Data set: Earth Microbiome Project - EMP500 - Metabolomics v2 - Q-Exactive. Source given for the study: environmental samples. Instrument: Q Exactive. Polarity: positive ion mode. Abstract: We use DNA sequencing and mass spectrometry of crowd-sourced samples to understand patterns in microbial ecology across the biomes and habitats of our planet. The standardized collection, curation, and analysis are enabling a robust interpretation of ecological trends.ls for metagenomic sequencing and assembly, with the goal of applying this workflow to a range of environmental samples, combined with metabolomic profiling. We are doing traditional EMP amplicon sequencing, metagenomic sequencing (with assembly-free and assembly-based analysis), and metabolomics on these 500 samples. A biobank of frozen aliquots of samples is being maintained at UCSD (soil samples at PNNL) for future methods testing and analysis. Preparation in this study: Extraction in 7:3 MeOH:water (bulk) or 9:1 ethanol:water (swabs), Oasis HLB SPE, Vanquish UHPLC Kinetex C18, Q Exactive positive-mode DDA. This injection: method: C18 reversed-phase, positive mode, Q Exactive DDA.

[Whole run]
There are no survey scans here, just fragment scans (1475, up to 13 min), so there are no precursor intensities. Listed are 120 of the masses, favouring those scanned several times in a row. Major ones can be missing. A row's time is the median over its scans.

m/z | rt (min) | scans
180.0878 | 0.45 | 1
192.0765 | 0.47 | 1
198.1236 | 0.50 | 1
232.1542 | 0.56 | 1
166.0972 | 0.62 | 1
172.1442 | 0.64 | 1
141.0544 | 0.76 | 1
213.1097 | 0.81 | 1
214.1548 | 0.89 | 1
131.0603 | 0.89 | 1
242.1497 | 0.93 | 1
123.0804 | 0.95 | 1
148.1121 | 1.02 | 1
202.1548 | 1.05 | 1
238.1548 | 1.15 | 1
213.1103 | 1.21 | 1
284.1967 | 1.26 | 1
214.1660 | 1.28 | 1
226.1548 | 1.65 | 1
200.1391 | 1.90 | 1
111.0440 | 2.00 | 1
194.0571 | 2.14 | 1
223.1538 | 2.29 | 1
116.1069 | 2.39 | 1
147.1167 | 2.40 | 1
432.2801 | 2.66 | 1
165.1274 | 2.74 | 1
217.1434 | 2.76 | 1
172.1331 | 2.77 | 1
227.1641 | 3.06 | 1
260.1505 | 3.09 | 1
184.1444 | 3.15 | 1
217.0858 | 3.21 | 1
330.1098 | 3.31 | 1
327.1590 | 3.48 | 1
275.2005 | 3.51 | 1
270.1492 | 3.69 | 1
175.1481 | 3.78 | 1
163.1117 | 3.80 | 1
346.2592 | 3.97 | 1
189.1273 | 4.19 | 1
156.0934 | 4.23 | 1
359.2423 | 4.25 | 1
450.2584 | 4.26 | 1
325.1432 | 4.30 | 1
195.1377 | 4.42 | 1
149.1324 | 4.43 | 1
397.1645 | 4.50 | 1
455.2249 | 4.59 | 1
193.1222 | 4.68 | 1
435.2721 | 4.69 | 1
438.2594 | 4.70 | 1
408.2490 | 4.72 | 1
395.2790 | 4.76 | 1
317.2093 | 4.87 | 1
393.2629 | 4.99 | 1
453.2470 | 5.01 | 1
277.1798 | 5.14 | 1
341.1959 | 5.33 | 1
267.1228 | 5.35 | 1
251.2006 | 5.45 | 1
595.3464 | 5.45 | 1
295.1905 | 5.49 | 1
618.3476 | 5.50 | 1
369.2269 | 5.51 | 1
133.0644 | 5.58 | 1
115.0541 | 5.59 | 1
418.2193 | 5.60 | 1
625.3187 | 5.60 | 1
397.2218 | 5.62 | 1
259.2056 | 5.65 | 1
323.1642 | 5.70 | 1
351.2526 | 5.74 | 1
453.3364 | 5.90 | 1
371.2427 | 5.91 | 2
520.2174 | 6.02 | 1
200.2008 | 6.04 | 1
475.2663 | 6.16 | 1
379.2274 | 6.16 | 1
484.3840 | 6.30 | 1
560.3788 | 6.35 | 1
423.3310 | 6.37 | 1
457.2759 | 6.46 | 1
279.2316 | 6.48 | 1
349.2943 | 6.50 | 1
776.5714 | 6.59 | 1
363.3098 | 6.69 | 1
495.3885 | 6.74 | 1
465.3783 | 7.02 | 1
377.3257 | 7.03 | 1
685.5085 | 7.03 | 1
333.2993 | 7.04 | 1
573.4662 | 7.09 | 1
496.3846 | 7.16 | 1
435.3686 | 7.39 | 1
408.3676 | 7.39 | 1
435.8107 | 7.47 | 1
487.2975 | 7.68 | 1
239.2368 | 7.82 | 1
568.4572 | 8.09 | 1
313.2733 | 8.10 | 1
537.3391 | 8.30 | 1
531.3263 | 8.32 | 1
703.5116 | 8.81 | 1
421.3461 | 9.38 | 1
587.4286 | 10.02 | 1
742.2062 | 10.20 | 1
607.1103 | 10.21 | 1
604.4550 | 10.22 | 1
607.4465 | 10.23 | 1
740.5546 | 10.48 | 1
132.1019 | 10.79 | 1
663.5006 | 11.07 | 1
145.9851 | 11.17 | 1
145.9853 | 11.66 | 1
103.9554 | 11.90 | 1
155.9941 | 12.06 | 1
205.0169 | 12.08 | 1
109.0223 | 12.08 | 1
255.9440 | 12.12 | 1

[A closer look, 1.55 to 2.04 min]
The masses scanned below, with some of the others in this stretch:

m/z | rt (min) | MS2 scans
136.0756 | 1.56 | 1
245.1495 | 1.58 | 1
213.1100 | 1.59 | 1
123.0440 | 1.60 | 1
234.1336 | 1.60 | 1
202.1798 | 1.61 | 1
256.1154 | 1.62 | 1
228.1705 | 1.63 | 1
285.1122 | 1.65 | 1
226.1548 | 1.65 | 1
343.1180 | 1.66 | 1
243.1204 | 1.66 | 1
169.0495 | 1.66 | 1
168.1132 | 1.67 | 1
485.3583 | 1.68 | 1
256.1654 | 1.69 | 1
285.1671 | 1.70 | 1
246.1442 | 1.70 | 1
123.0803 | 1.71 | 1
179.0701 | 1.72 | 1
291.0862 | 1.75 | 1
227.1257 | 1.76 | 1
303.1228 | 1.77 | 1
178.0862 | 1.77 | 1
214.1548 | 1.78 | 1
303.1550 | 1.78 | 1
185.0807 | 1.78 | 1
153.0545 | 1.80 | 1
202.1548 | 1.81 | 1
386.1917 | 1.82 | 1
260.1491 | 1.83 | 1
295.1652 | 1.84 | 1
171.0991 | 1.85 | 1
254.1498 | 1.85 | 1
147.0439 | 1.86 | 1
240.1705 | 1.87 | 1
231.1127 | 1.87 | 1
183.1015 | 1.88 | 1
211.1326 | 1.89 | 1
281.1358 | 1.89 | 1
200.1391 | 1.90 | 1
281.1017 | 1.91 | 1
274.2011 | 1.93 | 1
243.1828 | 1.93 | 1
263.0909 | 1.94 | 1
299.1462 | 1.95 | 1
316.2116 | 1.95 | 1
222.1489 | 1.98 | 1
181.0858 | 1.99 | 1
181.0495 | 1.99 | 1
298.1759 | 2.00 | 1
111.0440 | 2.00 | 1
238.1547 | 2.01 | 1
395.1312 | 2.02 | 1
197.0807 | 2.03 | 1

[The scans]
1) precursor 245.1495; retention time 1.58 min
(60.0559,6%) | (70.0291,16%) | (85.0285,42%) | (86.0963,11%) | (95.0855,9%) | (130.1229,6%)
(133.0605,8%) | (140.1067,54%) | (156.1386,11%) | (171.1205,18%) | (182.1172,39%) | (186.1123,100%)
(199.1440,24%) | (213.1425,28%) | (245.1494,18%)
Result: Likely formula C11H20N2O4 ([M+H]+, ion C11H21N2O4+). (p = 0.97). Likely class: Carboxylic acids and derivatives.
Fragment ions: 70.0291: C3H4NO+; 85.0285: C4H5O2+; 86.0963: C5H12N+; 95.0855: C7H11+; 130.1229: C7H16NO+; 133.0605: C4H9N2O3+; 140.1067: C8H14NO+; 156.1386: C9H18NO+; 182.1172: C10H16NO2+; 186.1123: C9H16NO3+; 199.1440: C10H19N2O2+; 245.1494: C11H21N2O4+ precursor

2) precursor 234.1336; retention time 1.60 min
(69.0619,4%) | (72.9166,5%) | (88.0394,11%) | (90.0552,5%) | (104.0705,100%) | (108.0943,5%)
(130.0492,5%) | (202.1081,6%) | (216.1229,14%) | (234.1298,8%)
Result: [M+H]+ of C10H19NO5; best candidate, uncertain: Methyl pantothenate, COC(=O)CCNC(=O)C(O)C(C)(C)CO. (p = 0.66). Likely class: Carboxylic acids and derivatives.
Ranked candidates for C10H19NO5 [M+H]+: Methyl pantothenate, COC(=O)CCNC(=O)C(O)C(C)(C)CO: 66%; none of these: 34%
Fragment ions: 88.0394: C3H6NO2+; 90.0552: C3H8NO2+; 104.0705: C4H10NO2+; 130.0492: C5H8NO3+; 202.1081: C9H16NO4+; 216.1229: C10H18NO4+

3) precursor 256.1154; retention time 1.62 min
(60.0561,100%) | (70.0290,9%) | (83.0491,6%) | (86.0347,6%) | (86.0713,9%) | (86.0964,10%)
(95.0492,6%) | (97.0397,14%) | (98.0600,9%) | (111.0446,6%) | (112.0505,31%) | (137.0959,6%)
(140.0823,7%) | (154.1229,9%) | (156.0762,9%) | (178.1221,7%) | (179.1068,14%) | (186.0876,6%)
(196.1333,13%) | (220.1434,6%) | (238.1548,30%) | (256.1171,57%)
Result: Appears at about the same time as scan 2, and together they fit one molecule, C10H19NO5, as [M+H]+ there and [M+Na]+ here. That would make the ion C10H19NNaO5+.
Fragment ions: 70.0290: C3H4NO+; 83.0491: C5H7O+; 86.0964: C5H12N+; 95.0492: C6H7O+; 98.0600: C5H8NO+; 111.0446: C6H7O2+; 137.0959: C9H13O+; 154.1229: C9H16NO+; 256.1171: C10H19NNaO5+ precursor

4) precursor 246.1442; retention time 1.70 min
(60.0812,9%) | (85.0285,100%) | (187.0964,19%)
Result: Ion formula probably C10H20N3O4+. (p = 0.52).
Fragment ions: 60.0812: C3H10N+; 85.0285: C4H5O2+; 187.0964: C9H15O4+

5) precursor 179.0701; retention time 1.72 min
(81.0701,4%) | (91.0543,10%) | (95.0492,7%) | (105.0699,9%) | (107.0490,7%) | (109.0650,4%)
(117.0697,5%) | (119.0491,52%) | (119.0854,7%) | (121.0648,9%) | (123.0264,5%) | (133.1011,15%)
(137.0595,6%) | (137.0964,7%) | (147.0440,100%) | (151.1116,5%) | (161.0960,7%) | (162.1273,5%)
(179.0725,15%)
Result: [M+H]+ of C10H10O3; a weak lead is Methyl 4-hydroxycinnamate, COC(=O)C=Cc1ccc(O)cc1 or something close to it. (p = 0.53).
Ranked candidates for C10H10O3 [M+H]+: Methyl 4-hydroxycinnamate, COC(=O)C=Cc1ccc(O)cc1: 39%; Coniferyl aldehyde, COc1cc(C=CC=O)ccc1O: 7%; none of these: 54%
Fragment ions: 81.0701: C6H9+; 91.0543: C7H7+; 95.0492: C6H7O+; 105.0699: C8H9+; 107.0490: C7H7O+; 109.0650: C7H9O+; 117.0697: C9H9+; 119.0491: C8H7O+; 121.0648: C8H9O+; 137.0595: C8H9O2+; 147.0440: C9H7O2+

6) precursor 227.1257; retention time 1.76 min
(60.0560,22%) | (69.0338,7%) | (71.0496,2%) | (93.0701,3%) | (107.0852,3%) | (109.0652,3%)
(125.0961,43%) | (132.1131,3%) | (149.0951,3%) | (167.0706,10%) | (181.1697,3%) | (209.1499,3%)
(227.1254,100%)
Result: Ion formula probably C10H20NaO4+. Another ion of the same compound would help confirm this. (p = 0.63).
Fragment ions: 69.0338: C4H5O+; 71.0496: C4H7O+; 93.0701: C7H9+; 107.0852: C8H11+; 109.0652: C7H9O+; 125.0961: C8H13O+; 149.0951: C10H13O+; 227.1254: C10H20NaO4+ precursor

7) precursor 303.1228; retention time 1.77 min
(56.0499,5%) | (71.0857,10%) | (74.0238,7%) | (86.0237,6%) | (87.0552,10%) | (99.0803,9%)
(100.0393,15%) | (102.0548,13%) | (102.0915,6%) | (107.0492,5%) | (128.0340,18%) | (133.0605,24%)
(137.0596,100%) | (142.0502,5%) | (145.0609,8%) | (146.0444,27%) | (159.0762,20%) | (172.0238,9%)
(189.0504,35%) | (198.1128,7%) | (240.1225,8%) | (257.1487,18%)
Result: The ion is C17H19O5+. A better scan would help confirm this. Some main peaks are unassigned, so the spectrum may be mixed.

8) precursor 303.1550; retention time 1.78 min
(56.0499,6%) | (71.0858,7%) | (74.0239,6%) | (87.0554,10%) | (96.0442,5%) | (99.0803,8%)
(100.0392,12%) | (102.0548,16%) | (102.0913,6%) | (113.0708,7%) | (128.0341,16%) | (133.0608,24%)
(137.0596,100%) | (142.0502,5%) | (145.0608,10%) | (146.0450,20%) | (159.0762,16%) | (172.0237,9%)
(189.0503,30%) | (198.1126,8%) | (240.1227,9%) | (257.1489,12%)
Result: The ion is C13H23N2O6+. (p = 0.96). Likely class: Carboxylic acids and derivatives.
Fragment ions: 56.0499: C3H6N+; 71.0858: C5H11+; 74.0239: C2H4NO2+; 87.0554: C3H7N2O+; 96.0442: C5H6NO+; 99.0803: C6H11O+; 100.0392: C4H6NO2+; 102.0548: C4H8NO2+; 102.0913: C5H12NO+; 113.0708: C5H9N2O+; 128.0341: C5H6NO3+; 133.0608: C4H9N2O3+; 137.0596: C8H9O2+; 142.0502: C6H8NO3+; 145.0608: C5H9N2O3+; 146.0450: C5H8NO4+; 159.0762: C6H11N2O3+; 172.0237: C6H6NO5+; 189.0503: C6H9N2O5+; 198.1126: C10H16NO3+; 240.1227: C12H18NO4+; 257.1489: C12H21N2O4+

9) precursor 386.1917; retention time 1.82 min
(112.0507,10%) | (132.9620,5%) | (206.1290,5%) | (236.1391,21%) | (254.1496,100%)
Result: [M+H]+ of C17H27N3O7; a weak lead is CCCCC(CC)C(=O)ONc1ccn(C2OC(CO)C(O)C2O)c(=O)n1 or something close to it. (p = 0.50). Likely class: Pyrimidine nucleosides.
Fragment ions: 112.0507: C4H6N3O+; 206.1290: C11H16N3O+; 236.1391: C12H18N3O2+; 254.1496: C12H20N3O3+

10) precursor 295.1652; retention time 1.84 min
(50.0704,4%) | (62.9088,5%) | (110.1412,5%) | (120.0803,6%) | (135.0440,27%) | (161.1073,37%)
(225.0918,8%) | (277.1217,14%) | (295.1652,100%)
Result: Ion formula probably C15H23N2O4+. (p = 0.68).
Fragment ions: 120.0803: C8H10N+; 135.0440: C8H7O2+; 161.1073: C10H13N2+; 295.1652: C15H23N2O4+ precursor

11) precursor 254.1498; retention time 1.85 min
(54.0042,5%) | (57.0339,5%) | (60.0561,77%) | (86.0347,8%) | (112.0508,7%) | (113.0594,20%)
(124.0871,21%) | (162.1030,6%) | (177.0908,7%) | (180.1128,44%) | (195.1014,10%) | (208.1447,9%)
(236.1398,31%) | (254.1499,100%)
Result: Ion formula probably C12H20N3O3+. (p = 0.87).
Fragment ions: 57.0339: C3H5O+; 112.0508: C4H6N3O+; 113.0594: C6H9O2+; 124.0871: C6H10N3+; 162.1030: C9H12N3+; 177.0908: C11H13O2+; 180.1128: C9H14N3O+; 195.1014: C11H15O3+; 208.1447: C11H18N3O+; 236.1398: C12H18N3O2+; 254.1499: C12H20N3O3+ precursor

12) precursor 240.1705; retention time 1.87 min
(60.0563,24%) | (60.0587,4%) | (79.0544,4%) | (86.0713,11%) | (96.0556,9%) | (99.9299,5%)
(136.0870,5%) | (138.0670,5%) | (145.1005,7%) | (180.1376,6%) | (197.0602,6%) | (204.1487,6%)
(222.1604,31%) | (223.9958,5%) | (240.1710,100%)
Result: [M+H]+ of C12H21N3O2, probably CCCn1cnc(CC(CCCN)C(=O)O)c1. (p = 0.77).
Ranked candidates for C12H21N3O2 [M+H]+: CCCn1cnc(CC(CCCN)C(=O)O)c1: 77%; none of these: 23%
Fragment ions: 79.0544: C6H7+; 86.0713: C3H8N3+; 96.0556: C4H6N3+; 136.0870: C7H10N3+; 145.1005: C11H13+; 180.1376: C11H18NO+; 204.1487: C12H18N3+; 222.1604: C12H20N3O+; 240.1710: C12H22N3O2+ precursor

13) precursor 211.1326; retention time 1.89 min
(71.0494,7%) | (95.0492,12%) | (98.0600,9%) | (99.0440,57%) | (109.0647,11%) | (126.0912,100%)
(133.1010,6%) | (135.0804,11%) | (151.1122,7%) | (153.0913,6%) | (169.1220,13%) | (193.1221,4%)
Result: Likely formula C12H18O3 ([M+H]+, ion C12H19O3+). (p = 0.71).
Fragment ions: 71.0494: C4H7O+; 95.0492: C6H7O+; 99.0440: C5H7O2+; 109.0647: C7H9O+; 133.1010: C10H13+; 135.0804: C9H11O+; 151.1122: C10H15O+; 153.0913: C9H13O2+; 169.1220: C10H17O2+; 193.1221: C12H17O2+

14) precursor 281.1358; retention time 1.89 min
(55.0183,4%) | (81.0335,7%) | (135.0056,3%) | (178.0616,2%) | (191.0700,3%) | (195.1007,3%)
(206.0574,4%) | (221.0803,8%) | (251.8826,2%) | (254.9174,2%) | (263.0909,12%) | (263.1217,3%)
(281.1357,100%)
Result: Ion formula probably C13H22NaO5+. Another ion of the same compound would help confirm this.

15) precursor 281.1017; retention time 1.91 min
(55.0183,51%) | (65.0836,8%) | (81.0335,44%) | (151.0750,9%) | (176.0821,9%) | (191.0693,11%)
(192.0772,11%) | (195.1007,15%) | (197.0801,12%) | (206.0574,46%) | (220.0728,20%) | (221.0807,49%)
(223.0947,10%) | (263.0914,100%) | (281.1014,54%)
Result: The ion is C14H17O6+. A better scan would help confirm this. (p = 0.97).
Fragment ions: 55.0183: C3H3O+; 81.0335: C5H5O+; 151.0750: C9H11O2+; 191.0693: C11H11O3+; 192.0772: C11H12O3+•; 195.1007: C11H15O3+; 197.0801: C10H13O4+; 206.0574: C11H10O4+•; 220.0728: C12H12O4+•; 221.0807: C12H13O4+; 263.0914: C14H15O5+; 281.1014: C14H17O6+ precursor

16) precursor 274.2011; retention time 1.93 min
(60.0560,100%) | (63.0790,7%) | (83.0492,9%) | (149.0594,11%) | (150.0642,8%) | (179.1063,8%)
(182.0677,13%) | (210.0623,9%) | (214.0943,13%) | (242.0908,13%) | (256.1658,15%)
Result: The ion is C14H28NO4+. A better scan would help confirm this. (p = 0.92).
Fragment ions: 83.0492: C5H7O+; 149.0594: C9H9O2+; 179.1063: C11H15O2+

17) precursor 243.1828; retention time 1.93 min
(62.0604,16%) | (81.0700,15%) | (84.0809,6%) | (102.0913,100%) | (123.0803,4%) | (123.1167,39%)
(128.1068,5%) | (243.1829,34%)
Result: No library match. No formula scored well. Low-mass fragments fit 128.1068 C7H14NO+, 123.1167 C9H15+, 102.0913 C5H12NO+, 84.0809 C5H10N+, 81.0700 C6H9+, 62.0604 C2H8NO+.

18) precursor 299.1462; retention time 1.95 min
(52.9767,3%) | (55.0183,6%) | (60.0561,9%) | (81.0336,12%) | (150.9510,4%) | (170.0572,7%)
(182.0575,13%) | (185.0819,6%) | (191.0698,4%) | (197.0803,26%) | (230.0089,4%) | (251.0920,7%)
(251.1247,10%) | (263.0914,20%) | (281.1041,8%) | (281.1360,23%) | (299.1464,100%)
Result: Ion formula probably C13H24NaO6+. (p = 0.74).
Fragment ions: 55.0183: C3H3O+; 81.0336: C5H5O+; 197.0803: C10H13O4+; 251.1247: C12H20NaO4+; 281.1360: C13H22NaO5+; 299.1464: C13H24NaO6+ precursor

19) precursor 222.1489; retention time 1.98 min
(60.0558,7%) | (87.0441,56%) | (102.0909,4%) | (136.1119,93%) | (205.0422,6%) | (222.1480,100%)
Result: The ion is C13H20NO2+. (p = 0.99).
Fragment ions: 87.0441: C4H7O2+; 102.0909: C5H12NO+; 136.1119: C9H14N+; 222.1480: C13H20NO2+ precursor

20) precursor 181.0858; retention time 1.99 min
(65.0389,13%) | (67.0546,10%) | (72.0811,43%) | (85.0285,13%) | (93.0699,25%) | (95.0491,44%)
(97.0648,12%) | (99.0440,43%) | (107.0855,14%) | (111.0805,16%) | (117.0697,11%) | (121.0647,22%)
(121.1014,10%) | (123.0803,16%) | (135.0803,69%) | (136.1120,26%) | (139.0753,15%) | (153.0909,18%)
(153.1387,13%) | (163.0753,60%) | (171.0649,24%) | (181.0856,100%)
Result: The ion is C10H13O3+. (p = 1.00).
Fragment ions: 65.0389: C5H5+; 67.0546: C5H7+; 85.0285: C4H5O2+; 93.0699: C7H9+; 95.0491: C6H7O+; 97.0648: C6H9O+; 99.0440: C5H7O2+; 107.0855: C8H11+; 111.0805: C7H11O+; 117.0697: C9H9+; 121.0647: C8H9O+; 123.0803: C8H11O+; 135.0803: C9H11O+; 139.0753: C8H11O2+; 153.0909: C9H13O2+; 163.0753: C10H11O2+; 181.0856: C10H13O3+ precursor

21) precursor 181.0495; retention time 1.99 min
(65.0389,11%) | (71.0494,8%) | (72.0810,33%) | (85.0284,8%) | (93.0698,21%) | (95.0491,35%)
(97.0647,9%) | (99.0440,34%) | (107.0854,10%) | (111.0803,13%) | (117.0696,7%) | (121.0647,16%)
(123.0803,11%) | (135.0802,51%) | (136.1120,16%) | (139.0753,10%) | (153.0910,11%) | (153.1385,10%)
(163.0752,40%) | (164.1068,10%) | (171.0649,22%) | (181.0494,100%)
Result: The ion is C9H9O4+.

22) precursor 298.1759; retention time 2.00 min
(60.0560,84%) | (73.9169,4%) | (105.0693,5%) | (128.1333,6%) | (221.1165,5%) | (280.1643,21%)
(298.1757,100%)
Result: Ion formula probably C14H24N3O4+. A better scan would help confirm this. (p = 0.78).
Fragment ions: 105.0693: C8H9+; 221.1165: C13H17O3+; 298.1757: C14H24N3O4+ precursor

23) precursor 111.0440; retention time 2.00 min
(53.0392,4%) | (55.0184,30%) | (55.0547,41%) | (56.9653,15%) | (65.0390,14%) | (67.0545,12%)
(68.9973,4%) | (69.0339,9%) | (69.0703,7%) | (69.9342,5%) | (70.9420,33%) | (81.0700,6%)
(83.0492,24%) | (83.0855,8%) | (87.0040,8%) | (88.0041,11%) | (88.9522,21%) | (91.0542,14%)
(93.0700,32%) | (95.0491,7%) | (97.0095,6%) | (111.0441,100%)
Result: The ion is C6H7O2+.

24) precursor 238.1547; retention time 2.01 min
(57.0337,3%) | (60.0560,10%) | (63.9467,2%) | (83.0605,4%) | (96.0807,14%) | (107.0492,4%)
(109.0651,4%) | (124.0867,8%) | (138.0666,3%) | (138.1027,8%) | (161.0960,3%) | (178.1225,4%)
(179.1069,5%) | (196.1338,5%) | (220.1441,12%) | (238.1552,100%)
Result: The ion is C12H20N3O2+. (p = 0.97).
Fragment ions: 57.0337: C3H5O+; 83.0605: C4H7N2+; 96.0807: C6H10N+; 107.0492: C7H7O+; 109.0651: C7H9O+; 124.0867: C6H10N3+; 138.0666: C6H8N3O+; 138.1027: C7H12N3+; 161.0960: C11H13O+; 178.1225: C11H16NO+; 179.1069: C11H15O2+; 196.1338: C11H18NO2+; 220.1441: C12H18N3O+; 238.1552: C12H20N3O2+ precursor

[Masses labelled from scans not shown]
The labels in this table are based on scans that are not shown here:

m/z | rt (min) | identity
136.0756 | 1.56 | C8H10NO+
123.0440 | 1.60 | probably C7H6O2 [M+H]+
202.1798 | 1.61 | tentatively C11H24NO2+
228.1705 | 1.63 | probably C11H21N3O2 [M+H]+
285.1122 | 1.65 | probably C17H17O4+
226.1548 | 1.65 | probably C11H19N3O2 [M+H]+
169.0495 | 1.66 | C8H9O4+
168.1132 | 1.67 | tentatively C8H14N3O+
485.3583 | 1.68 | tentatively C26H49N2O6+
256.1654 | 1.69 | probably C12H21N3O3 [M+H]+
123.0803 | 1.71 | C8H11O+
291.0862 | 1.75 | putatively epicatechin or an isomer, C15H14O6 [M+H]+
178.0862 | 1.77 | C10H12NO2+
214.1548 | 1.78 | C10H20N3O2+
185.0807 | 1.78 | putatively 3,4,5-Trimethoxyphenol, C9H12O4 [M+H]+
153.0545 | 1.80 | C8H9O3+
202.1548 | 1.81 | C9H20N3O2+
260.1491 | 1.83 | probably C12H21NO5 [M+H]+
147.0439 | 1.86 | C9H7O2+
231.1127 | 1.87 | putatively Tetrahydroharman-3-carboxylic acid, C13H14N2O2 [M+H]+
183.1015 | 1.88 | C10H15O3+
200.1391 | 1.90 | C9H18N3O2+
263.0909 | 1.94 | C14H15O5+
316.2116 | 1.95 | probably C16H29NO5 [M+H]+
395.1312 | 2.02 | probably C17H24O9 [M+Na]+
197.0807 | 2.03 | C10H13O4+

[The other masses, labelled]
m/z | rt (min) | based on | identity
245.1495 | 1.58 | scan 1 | probably C11H20N2O4 [M+H]+
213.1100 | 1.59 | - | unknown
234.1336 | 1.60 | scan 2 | tentatively Methyl pantothenate, C10H19NO5 [M+H]+
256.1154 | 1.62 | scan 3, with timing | probably [M+Na]+ of the molecule that gives 234.1336 (tentatively Methyl pantothenate)
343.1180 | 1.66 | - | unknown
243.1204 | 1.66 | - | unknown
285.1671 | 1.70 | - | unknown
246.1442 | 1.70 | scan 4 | tentatively C10H20N3O4+
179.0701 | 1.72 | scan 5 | tentatively Methyl 4-hydroxycinnamate or an isomer, C10H10O3 [M+H]+
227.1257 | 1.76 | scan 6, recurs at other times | tentatively C10H20NaO4+ (perhaps background, or a peak's tail)
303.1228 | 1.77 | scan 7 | probably C17H19O5+ (the spectrum may be mixed)
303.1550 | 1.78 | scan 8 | C13H23N2O6+
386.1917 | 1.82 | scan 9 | tentatively CCCCC(CC)C(=O)ONc1ccn(C2OC(CO)C(O)C2O)c(=O)n1 or an isomer, C17H27N3O7 [M+H]+
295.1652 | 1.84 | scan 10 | tentatively C15H23N2O4+
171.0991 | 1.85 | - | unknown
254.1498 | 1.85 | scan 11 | tentatively C12H20N3O3+
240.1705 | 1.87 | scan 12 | likely CCCn1cnc(CC(CCCN)C(=O)O)c1, C12H21N3O2 [M+H]+
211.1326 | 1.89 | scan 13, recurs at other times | probably C12H18O3 [M+H]+ (perhaps background, or a peak's tail)
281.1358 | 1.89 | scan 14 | tentatively C13H22NaO5+
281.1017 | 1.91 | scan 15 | probably C14H17O6+
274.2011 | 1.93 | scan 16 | probably C14H28NO4+
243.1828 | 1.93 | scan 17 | unknown
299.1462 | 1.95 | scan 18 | tentatively C13H24NaO6+
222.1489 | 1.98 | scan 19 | C13H20NO2+
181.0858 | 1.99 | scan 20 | C10H13O3+
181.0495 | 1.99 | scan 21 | probably C9H9O4+
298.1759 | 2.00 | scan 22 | tentatively C14H24N3O4+
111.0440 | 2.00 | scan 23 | probably C6H7O2+
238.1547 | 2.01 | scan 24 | C12H20N3O2+

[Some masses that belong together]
- At 1.60 min, 2 masses probably come from one molecule, tentatively Methyl pantothenate (C10H19NO5): 234.1336 [M+H]+ and 256.1154 [M+Na]+.